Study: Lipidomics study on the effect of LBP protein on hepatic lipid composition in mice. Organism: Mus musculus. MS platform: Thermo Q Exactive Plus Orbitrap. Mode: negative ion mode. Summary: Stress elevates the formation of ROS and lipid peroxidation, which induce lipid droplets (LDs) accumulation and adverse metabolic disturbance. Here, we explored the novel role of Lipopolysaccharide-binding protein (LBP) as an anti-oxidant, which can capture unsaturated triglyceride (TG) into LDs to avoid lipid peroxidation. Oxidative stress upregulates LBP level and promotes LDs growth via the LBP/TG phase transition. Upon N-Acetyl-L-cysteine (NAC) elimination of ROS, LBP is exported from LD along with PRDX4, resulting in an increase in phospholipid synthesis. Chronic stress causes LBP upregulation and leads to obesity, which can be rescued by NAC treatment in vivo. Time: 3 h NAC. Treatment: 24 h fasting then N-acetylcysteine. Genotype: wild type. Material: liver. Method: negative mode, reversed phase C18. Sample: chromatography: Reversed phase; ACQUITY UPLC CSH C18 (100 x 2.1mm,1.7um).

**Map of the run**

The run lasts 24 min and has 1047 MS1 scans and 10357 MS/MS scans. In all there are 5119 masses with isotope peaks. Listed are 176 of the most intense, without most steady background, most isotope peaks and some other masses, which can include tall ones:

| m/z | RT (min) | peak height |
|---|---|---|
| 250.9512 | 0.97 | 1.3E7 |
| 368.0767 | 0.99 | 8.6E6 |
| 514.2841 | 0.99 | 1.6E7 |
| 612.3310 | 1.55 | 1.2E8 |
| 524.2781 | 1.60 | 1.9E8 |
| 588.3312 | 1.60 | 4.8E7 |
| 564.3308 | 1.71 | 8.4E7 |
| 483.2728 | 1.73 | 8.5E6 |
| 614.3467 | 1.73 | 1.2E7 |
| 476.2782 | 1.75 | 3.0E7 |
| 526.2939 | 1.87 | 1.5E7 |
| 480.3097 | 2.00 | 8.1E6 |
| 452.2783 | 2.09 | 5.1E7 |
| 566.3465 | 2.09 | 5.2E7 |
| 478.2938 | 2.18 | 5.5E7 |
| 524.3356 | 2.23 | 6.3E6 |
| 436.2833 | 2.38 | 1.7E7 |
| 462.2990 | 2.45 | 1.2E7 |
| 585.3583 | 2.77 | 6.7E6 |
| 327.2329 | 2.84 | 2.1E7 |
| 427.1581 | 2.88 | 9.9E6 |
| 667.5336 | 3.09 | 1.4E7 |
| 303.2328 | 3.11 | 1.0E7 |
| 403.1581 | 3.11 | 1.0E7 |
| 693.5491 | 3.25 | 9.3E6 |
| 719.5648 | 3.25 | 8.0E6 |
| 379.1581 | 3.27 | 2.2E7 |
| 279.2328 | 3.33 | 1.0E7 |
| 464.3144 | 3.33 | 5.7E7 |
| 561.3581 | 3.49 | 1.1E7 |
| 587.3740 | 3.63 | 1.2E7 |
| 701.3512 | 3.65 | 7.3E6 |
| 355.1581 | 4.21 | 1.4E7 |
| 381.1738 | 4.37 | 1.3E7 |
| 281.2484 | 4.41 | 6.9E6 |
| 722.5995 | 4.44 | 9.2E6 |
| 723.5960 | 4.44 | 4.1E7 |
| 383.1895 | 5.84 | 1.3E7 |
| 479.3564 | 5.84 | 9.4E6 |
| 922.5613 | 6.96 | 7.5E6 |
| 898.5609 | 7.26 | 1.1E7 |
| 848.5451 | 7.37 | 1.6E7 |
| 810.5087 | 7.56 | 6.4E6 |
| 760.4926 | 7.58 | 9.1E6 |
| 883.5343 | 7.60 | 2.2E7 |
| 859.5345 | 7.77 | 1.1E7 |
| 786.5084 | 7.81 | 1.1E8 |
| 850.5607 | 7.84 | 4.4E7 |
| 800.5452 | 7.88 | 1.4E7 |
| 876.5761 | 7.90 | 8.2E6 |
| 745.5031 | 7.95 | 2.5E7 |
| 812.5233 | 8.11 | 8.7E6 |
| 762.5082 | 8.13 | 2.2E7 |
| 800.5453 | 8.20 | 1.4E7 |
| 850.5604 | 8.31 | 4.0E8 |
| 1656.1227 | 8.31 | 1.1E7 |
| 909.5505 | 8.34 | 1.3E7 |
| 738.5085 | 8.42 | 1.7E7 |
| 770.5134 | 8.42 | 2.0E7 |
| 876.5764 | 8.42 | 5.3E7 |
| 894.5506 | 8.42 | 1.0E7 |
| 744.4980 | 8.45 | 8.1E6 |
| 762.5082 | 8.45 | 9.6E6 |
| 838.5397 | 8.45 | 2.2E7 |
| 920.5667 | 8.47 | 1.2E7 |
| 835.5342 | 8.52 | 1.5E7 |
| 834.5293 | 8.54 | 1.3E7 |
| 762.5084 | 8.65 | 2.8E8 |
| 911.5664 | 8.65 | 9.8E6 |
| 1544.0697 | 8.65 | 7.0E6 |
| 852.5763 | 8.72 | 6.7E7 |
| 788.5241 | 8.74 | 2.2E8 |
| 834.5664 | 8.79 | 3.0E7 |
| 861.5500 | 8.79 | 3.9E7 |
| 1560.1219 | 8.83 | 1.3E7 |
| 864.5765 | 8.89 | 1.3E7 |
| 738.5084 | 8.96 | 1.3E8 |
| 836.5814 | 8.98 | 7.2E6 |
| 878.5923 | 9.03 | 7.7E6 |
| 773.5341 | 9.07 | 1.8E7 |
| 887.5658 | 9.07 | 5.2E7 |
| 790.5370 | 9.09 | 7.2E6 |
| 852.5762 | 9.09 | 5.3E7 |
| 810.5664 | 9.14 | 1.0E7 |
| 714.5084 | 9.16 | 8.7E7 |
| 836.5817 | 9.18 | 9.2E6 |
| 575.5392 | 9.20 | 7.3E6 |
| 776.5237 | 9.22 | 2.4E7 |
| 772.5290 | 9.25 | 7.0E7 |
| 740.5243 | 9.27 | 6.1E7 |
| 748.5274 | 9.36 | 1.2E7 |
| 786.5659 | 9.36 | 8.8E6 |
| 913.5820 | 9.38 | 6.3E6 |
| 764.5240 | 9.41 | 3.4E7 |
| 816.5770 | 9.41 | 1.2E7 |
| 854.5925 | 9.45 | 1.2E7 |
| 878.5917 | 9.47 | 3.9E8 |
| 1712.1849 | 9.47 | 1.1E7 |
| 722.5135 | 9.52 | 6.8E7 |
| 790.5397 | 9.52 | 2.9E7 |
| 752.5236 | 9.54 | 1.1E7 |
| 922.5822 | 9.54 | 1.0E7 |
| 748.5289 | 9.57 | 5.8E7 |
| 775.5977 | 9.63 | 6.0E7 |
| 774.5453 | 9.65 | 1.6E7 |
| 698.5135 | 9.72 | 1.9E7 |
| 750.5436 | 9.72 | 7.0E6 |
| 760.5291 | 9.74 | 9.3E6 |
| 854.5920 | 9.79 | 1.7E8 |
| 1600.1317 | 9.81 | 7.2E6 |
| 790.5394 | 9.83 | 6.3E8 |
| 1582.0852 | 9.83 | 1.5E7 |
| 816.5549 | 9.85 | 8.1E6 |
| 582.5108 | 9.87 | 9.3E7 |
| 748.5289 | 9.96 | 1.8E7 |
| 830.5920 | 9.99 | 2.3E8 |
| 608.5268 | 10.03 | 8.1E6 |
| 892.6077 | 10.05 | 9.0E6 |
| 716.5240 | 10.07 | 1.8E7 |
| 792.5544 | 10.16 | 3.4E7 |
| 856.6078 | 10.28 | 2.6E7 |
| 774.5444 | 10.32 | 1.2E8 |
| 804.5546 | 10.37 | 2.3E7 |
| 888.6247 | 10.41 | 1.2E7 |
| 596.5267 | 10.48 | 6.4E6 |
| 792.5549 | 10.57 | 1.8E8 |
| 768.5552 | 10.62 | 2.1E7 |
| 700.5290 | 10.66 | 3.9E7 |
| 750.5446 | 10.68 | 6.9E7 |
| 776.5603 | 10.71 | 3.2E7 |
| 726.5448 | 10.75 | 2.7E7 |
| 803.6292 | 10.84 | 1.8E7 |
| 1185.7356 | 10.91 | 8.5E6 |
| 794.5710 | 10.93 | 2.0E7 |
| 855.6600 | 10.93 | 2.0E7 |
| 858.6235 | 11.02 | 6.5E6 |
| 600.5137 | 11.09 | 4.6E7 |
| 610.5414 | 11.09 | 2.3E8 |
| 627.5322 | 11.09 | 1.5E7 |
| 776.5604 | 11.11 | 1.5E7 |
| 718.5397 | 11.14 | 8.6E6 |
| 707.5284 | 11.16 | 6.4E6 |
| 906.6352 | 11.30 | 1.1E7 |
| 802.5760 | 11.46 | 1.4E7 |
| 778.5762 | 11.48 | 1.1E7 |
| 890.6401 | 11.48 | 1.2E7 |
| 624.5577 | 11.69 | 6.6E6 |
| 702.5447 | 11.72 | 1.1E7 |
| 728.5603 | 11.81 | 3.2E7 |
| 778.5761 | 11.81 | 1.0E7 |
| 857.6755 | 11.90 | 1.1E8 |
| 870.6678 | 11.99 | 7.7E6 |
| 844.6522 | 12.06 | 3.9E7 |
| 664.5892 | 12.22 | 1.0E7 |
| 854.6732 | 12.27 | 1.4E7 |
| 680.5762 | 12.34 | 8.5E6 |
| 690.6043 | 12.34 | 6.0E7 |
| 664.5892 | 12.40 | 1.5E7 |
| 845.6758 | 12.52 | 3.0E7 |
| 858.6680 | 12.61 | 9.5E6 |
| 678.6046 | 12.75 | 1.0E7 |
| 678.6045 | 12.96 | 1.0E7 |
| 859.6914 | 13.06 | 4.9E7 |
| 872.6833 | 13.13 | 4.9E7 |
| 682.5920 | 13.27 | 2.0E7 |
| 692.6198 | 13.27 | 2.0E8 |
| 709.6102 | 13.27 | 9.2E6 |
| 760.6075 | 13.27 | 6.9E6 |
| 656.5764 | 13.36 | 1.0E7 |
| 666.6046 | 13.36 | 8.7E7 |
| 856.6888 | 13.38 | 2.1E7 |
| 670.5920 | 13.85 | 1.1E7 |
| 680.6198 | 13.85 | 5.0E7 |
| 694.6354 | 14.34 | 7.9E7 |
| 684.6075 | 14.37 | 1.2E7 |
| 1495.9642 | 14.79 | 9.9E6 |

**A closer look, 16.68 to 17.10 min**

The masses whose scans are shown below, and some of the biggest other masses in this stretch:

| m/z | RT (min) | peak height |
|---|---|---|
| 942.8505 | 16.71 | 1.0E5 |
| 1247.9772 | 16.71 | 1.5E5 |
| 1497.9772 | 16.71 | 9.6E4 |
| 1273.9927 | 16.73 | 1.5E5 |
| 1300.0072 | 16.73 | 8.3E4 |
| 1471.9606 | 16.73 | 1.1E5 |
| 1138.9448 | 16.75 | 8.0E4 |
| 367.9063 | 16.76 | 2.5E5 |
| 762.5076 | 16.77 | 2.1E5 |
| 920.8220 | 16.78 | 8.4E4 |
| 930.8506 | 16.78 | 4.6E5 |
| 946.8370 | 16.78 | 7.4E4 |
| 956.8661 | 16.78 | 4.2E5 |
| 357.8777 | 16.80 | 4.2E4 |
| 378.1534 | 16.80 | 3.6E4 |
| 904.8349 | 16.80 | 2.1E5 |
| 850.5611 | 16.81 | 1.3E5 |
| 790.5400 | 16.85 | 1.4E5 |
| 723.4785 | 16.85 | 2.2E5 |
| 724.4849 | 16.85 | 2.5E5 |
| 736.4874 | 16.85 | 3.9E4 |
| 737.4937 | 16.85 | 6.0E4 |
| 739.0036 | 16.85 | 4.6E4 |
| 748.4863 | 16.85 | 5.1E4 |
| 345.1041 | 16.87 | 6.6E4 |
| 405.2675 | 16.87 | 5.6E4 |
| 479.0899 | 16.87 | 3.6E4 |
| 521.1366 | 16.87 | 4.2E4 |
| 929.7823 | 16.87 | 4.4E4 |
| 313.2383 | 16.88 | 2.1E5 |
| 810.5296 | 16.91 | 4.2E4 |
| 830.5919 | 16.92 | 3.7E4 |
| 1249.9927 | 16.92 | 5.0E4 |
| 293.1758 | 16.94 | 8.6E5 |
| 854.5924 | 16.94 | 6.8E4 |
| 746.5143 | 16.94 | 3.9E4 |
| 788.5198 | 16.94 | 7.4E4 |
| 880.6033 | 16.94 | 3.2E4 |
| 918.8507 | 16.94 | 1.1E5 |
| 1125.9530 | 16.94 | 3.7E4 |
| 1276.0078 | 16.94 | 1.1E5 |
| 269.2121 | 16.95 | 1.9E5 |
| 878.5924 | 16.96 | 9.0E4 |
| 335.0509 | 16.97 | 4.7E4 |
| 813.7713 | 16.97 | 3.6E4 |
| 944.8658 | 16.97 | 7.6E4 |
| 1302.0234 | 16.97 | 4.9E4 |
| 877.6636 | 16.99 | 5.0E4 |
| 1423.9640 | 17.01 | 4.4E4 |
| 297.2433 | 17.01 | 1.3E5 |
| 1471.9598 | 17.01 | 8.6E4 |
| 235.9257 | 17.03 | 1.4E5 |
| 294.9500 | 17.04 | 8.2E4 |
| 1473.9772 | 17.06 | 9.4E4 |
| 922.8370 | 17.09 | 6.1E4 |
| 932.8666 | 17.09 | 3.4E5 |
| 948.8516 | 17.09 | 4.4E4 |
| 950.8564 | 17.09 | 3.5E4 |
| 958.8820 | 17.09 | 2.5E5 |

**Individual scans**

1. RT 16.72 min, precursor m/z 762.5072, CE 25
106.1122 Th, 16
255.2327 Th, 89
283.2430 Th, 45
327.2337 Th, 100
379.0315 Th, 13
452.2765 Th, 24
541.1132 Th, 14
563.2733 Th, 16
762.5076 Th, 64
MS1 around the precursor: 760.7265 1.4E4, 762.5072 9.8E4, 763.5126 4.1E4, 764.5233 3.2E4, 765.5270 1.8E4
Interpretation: C43H73NO8P-; most likely C43H74NO8P as [M-H]-. No structure assigned. Likely class: Glycerophospholipids.
Fragment ions: 255.2327 C16H31O2-; 283.2430 C21H31-; 452.2765 C21H43NO7P-; 762.5076 C43H73NO8P- precursor

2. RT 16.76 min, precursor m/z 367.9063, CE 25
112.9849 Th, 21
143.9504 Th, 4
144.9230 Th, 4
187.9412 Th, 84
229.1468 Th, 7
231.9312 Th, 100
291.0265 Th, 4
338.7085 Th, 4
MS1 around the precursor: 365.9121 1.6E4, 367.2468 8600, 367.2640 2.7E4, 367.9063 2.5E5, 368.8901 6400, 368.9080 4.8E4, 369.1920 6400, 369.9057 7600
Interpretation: Likely inorganic or metal-containing ion.

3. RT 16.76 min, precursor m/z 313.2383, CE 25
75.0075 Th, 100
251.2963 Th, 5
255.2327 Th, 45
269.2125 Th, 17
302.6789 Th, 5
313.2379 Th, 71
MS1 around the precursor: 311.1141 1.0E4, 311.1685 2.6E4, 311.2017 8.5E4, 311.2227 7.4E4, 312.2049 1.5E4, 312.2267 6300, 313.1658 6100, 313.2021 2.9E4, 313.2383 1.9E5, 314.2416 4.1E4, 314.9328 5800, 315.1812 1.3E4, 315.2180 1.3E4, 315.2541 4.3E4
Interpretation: C18H33O4-; most likely C18H34O4 as [M-H]-. No structure assigned.

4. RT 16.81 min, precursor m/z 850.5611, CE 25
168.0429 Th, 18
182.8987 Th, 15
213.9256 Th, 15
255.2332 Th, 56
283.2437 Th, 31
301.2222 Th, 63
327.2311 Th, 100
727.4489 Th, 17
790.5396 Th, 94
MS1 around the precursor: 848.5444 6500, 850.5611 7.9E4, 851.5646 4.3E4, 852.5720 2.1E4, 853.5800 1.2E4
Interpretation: The fragments point to phosphatidylcholine: PC 16:0_22:6, C46H80NO8P, [M+HCOO]-. Chain lengths come from the fragments; sn-positions and double-bond positions are open.
Fragment ions: 168.0429 C4H11NO4P-; 255.2332 C16H31O2-; 283.2437 C21H31-; 327.2311 C15H36O5P-; 790.5396 C45H77NO8P- (C2H4O2 lost)

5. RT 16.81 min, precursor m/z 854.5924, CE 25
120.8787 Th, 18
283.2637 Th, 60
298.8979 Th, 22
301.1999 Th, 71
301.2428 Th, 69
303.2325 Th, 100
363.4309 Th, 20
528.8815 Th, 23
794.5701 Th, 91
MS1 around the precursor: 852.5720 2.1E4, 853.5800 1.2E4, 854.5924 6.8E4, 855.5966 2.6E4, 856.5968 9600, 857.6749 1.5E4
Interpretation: PC 18:0_20:4, C46H84NO8P, [M+HCOO]-; phosphatidylcholine by its class-specific fragments. Chain lengths come from the fragments; sn-positions and double-bond positions are open.
Fragment ions: 283.2637 C18H35O2-; 303.2325 C20H31O2-; 794.5701 C45H81NO8P- (C2H4O2 lost)

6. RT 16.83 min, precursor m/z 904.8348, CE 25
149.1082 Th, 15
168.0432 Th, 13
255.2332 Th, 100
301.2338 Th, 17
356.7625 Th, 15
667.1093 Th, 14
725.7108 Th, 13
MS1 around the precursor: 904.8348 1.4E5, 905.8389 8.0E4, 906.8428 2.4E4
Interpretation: Tentative composition C57H110NO6-.
Fragment ions: 168.0432 C8H8O4-•; 255.2332 C16H31O2-

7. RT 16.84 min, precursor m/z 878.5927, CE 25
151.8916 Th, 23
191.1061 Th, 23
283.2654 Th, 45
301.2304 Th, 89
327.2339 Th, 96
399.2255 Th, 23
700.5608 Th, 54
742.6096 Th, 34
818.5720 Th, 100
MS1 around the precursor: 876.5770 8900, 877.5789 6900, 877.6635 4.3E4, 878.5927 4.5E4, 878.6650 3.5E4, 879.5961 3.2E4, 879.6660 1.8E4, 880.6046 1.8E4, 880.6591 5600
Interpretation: Lipid: PC 18:0_22:6 (C48H84NO8P, [M+HCOO]-). Double-bond positions are not determined.
Fragment ions: 818.5720 C47H81NO8P- (C2H4O2 lost)

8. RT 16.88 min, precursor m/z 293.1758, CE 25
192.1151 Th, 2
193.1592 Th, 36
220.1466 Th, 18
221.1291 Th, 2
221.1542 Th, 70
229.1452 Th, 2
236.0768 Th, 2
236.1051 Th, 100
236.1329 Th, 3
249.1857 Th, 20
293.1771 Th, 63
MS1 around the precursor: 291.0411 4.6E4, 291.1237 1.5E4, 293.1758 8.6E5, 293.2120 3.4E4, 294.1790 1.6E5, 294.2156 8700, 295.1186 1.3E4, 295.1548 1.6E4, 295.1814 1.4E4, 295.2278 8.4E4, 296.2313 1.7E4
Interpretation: Precursor ion composition C17H25O4-; no structure assigned.
Fragment ions: 193.1592 C13H21O- (C4H4O3 lost); 220.1466 C14H20O2-•; 221.1542 C14H21O2- (C3H4O2 lost); 236.1051 C13H16O4-•; 249.1857 C16H25O2- (CO2 lost); 293.1771 C17H25O4- precursor

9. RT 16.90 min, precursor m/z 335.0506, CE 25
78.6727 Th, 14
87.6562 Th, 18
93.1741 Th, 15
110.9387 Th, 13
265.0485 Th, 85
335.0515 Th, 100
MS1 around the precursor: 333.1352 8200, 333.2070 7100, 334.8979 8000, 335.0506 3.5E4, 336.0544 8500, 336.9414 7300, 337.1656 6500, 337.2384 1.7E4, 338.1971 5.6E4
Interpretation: [M-H]- of C15H10F6O2; probably Bisphenol AF, Oc1ccc(C(c2ccc(O)cc2)(C(F)(F)F)C(F)(F)F)cc1 or a near isomer.
Fragment ions: 265.0485 C14H8F3O2- (CHF3 lost); 335.0515 C15H9F6O2- precursor
Possible structures for C15H10F6O2 [M-H]- (probability): Bisphenol AF, Oc1ccc(C(c2ccc(O)cc2)(C(F)(F)F)C(F)(F)F)cc1 11%; something else 89%

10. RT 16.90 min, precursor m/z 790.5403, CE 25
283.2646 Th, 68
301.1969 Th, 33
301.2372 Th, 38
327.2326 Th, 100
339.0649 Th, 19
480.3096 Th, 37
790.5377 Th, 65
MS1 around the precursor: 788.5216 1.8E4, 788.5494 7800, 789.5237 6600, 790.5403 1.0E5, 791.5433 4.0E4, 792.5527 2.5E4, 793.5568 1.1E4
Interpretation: C45H77NO8P-; most likely C45H78NO8P as [M-H]-. No structure assigned. Likely class: Glycerophospholipids.
Fragment ions: 283.2646 C18H35O2-; 301.1969 C23H25-; 301.2372 C17H33O4-; 327.2326 C22H31O2-; 480.3096 C23H47NO7P-; 790.5377 C45H77NO8P- precursor

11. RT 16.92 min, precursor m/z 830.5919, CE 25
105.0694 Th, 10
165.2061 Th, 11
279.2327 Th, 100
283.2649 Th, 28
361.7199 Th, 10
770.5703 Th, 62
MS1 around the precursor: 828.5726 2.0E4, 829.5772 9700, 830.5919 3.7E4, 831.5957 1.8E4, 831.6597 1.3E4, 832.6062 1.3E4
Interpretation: The fragments point to phosphatidylcholine: PC 18:0_18:2, C44H84NO8P, [M+HCOO]-. Double-bond positions are not determined.
Fragment ions: 279.2327 C18H31O2-; 283.2649 C18H35O2-; 770.5703 C43H81NO8P- (C2H4O2 lost)

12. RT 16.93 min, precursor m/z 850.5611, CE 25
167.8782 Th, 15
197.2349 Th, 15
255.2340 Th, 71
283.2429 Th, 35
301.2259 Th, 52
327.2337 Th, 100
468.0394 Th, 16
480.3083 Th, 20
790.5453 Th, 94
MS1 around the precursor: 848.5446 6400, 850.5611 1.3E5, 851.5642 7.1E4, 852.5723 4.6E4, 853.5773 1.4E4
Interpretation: [M+HCOO]- of PC 38:6, C46H80NO8P.

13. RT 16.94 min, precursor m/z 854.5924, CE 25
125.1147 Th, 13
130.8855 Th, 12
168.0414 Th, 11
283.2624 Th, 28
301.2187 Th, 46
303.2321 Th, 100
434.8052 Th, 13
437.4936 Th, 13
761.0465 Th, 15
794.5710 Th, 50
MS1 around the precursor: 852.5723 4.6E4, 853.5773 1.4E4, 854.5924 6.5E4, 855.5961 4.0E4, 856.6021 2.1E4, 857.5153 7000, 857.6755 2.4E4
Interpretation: phosphatidylcholine; PC 18:0_20:4; C46H84NO8P; [M+HCOO]-.
Fragment ions: 303.2321 C20H31O2-; 794.5710 C45H81NO8P- (C2H4O2 lost)

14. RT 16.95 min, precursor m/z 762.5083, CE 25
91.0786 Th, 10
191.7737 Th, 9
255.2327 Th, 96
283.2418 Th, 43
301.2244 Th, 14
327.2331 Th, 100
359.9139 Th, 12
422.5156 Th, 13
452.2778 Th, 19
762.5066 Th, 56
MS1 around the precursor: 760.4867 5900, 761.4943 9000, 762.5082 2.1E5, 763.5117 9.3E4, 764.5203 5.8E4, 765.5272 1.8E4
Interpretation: C43H73NO8P-; most likely C43H74NO8P as [M-H]-. No structure assigned.
Fragment ions: 255.2327 C16H31O2-; 327.2331 C22H31O2-; 452.2778 C21H43NO7P-; 762.5066 C43H73NO8P- precursor

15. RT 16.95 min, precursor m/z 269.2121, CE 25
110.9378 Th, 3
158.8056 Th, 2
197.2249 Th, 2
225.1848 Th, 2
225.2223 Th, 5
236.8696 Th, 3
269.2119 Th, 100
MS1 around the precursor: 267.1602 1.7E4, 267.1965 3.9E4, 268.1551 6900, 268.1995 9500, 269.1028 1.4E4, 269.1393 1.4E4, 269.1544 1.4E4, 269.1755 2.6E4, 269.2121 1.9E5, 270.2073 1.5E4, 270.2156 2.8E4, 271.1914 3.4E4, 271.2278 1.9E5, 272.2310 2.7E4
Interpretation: Tentative composition C16H29O3-. This scan alone may not settle the call.

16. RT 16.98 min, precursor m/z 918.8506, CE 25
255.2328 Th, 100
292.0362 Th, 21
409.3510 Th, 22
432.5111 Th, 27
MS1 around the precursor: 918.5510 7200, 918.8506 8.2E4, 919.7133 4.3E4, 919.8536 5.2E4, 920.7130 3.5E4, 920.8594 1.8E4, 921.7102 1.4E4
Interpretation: Tentative composition C58H112NO6-. Likely class: Fatty Acyls.
Fragment ions: 255.2328 C16H31O2-

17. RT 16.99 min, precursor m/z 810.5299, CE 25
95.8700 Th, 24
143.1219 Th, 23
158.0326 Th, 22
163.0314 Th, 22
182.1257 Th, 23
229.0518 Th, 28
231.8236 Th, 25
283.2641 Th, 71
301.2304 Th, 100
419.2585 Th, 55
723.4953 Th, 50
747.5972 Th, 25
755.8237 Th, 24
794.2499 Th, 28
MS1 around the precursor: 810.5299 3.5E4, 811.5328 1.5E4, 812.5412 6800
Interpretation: Tentative composition C44H77NO10P-. Likely class: Glycerophospholipids.
Fragment ions: 283.2641 C18H35O2-; 419.2585 C28H35O3-; 723.4953 C41H72O8P- (C3H5NO2 lost)

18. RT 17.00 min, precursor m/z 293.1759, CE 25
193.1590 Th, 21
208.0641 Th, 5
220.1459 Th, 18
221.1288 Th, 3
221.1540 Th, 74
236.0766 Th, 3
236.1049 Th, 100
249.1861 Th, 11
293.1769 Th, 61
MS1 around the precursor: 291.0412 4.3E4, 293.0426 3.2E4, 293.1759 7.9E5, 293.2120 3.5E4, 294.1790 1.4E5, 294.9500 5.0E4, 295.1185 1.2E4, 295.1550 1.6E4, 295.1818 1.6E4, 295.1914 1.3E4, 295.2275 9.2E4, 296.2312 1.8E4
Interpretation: C17H25O4-; most likely C17H26O4 as [M-H]-. No structure assigned.
Fragment ions: 193.1590 C13H21O- (C4H4O3 lost); 220.1459 C14H20O2-•; 221.1540 C14H21O2- (C3H4O2 lost); 236.1049 C13H16O4-•; 249.1861 C16H25O2- (CO2 lost); 293.1769 C17H25O4- precursor
Possible structures for C17H26O4 [M-H]- (probability): CC(C)(C)C1=CC(O)(CCC(=O)O)C=C(C(C)(C)C)C1=O 36%; CCOC(=O)C1=CC(O)(C(C)(C)C)C(=O)C(C(C)(C)C)=C1 4%; (3,5-ditert-butyl-4-hydroxyphenyl) 3-hydroxypropanoate, CC(C)(C)c1cc(OC(=O)CCO)cc(C(C)(C)C)c1O 4%; something else 56%

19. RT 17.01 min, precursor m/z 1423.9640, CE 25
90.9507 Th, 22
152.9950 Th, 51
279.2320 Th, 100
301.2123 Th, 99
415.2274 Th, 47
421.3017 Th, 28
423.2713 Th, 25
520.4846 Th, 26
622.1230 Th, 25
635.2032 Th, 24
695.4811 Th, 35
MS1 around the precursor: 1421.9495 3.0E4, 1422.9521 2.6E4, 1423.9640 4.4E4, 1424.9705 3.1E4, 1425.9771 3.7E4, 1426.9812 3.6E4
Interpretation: Tentative composition C79H141O17P2-.
Fragment ions: 152.9950 C3H6O5P-; 279.2320 C18H31O2-; 415.2274 C28H31O3-

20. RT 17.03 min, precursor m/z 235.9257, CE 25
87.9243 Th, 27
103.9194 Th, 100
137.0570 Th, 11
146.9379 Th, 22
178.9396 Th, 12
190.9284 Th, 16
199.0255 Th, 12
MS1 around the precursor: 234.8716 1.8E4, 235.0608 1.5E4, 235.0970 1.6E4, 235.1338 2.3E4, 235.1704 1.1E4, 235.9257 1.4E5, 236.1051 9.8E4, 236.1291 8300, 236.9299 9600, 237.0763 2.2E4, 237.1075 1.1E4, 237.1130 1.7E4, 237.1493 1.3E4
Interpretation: Likely inorganic or metal-containing ion.

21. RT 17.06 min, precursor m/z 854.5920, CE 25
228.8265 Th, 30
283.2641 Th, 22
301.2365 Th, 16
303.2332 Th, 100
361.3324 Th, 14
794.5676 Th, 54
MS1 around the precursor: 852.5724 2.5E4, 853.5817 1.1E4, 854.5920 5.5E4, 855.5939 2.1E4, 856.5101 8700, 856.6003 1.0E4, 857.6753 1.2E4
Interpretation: phosphatidylcholine; PC 18:0_20:4; C46H84NO8P; [M+HCOO]-. Double-bond positions are not determined.
Fragment ions: 283.2641 C18H35O2-; 303.2332 C20H31O2-; 361.3324 C21H45O4-; 794.5676 C45H81NO8P- (C2H4O2 lost)

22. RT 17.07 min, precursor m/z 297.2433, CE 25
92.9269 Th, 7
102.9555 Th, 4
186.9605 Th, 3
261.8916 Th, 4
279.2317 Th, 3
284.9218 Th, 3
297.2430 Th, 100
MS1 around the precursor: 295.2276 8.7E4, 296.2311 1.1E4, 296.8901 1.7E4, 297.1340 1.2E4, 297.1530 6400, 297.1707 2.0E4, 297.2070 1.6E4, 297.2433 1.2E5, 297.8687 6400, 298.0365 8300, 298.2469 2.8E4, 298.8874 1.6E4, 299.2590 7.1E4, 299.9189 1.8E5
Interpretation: Tentative composition C18H33O3-. This scan alone may not settle the call.

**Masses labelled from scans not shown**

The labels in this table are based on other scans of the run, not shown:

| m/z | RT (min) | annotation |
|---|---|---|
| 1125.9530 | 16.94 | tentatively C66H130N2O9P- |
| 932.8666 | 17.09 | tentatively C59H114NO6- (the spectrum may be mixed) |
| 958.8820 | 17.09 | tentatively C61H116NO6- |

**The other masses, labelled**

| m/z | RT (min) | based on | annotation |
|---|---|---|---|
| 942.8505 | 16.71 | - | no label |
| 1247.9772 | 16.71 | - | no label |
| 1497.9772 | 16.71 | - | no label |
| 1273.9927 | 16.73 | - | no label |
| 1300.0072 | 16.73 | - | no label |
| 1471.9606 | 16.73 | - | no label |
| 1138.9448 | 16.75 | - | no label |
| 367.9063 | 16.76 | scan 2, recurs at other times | probably an inorganic or metal-containing ion (perhaps background, or a peak's tail) |
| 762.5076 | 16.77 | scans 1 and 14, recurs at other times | probably C43H74NO8P [M-H]- (perhaps background, or a peak's tail) |
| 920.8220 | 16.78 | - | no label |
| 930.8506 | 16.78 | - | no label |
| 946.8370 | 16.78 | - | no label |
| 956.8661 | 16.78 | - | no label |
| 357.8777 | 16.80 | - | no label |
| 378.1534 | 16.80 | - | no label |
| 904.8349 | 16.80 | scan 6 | tentatively C57H110NO6- |
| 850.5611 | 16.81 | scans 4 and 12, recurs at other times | PC 16:0_22:6, C46H80NO8P [M+HCOO]- (perhaps background, or a peak's tail) |
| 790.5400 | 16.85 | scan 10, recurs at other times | probably C45H78NO8P [M-H]- (perhaps background, or a peak's tail) |
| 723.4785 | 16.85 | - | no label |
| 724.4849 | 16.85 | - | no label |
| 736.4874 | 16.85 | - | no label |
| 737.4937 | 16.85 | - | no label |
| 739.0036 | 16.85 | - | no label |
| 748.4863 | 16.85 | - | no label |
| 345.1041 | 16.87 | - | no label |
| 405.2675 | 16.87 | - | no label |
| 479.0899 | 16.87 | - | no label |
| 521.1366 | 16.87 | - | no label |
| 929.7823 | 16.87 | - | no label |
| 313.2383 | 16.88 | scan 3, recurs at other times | probably C18H34O4 [M-H]- (perhaps background, or a peak's tail) |
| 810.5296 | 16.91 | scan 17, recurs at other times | tentatively C44H77NO10P- (perhaps background, or a peak's tail) |
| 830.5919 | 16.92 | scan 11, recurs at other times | PC 18:0_18:2, C44H84NO8P [M+HCOO]- (perhaps background, or a peak's tail) |
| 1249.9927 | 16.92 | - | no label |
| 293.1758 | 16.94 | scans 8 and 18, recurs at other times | probably C17H26O4 [M-H]- (perhaps background, or a peak's tail) |
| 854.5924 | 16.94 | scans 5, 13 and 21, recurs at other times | PC 18:0_20:4, C46H84NO8P [M+HCOO]- (perhaps background, or a peak's tail) |
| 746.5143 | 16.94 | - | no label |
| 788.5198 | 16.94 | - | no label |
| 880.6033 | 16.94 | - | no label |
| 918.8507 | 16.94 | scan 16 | tentatively C58H112NO6- |
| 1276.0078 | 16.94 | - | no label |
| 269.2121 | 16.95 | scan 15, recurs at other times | tentatively C16H29O3- (perhaps background, or a peak's tail) |
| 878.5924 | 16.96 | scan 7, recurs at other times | PC 18:0_22:6, C48H84NO8P [M+HCOO]- (perhaps background, or a peak's tail) |
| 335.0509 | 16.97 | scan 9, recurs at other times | likely Bisphenol AF or an isomer, C15H10F6O2 [M-H]-, usually a lab contaminant (perhaps background, or a peak's tail) |
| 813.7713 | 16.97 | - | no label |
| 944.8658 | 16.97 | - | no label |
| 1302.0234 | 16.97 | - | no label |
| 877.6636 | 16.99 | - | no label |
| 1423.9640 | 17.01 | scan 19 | tentatively C79H141O17P2- |
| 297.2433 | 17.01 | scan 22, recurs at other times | tentatively C18H33O3- (perhaps background, or a peak's tail) |
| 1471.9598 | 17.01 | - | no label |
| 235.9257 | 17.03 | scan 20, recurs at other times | probably an inorganic or metal-containing ion (perhaps background, or a peak's tail) |
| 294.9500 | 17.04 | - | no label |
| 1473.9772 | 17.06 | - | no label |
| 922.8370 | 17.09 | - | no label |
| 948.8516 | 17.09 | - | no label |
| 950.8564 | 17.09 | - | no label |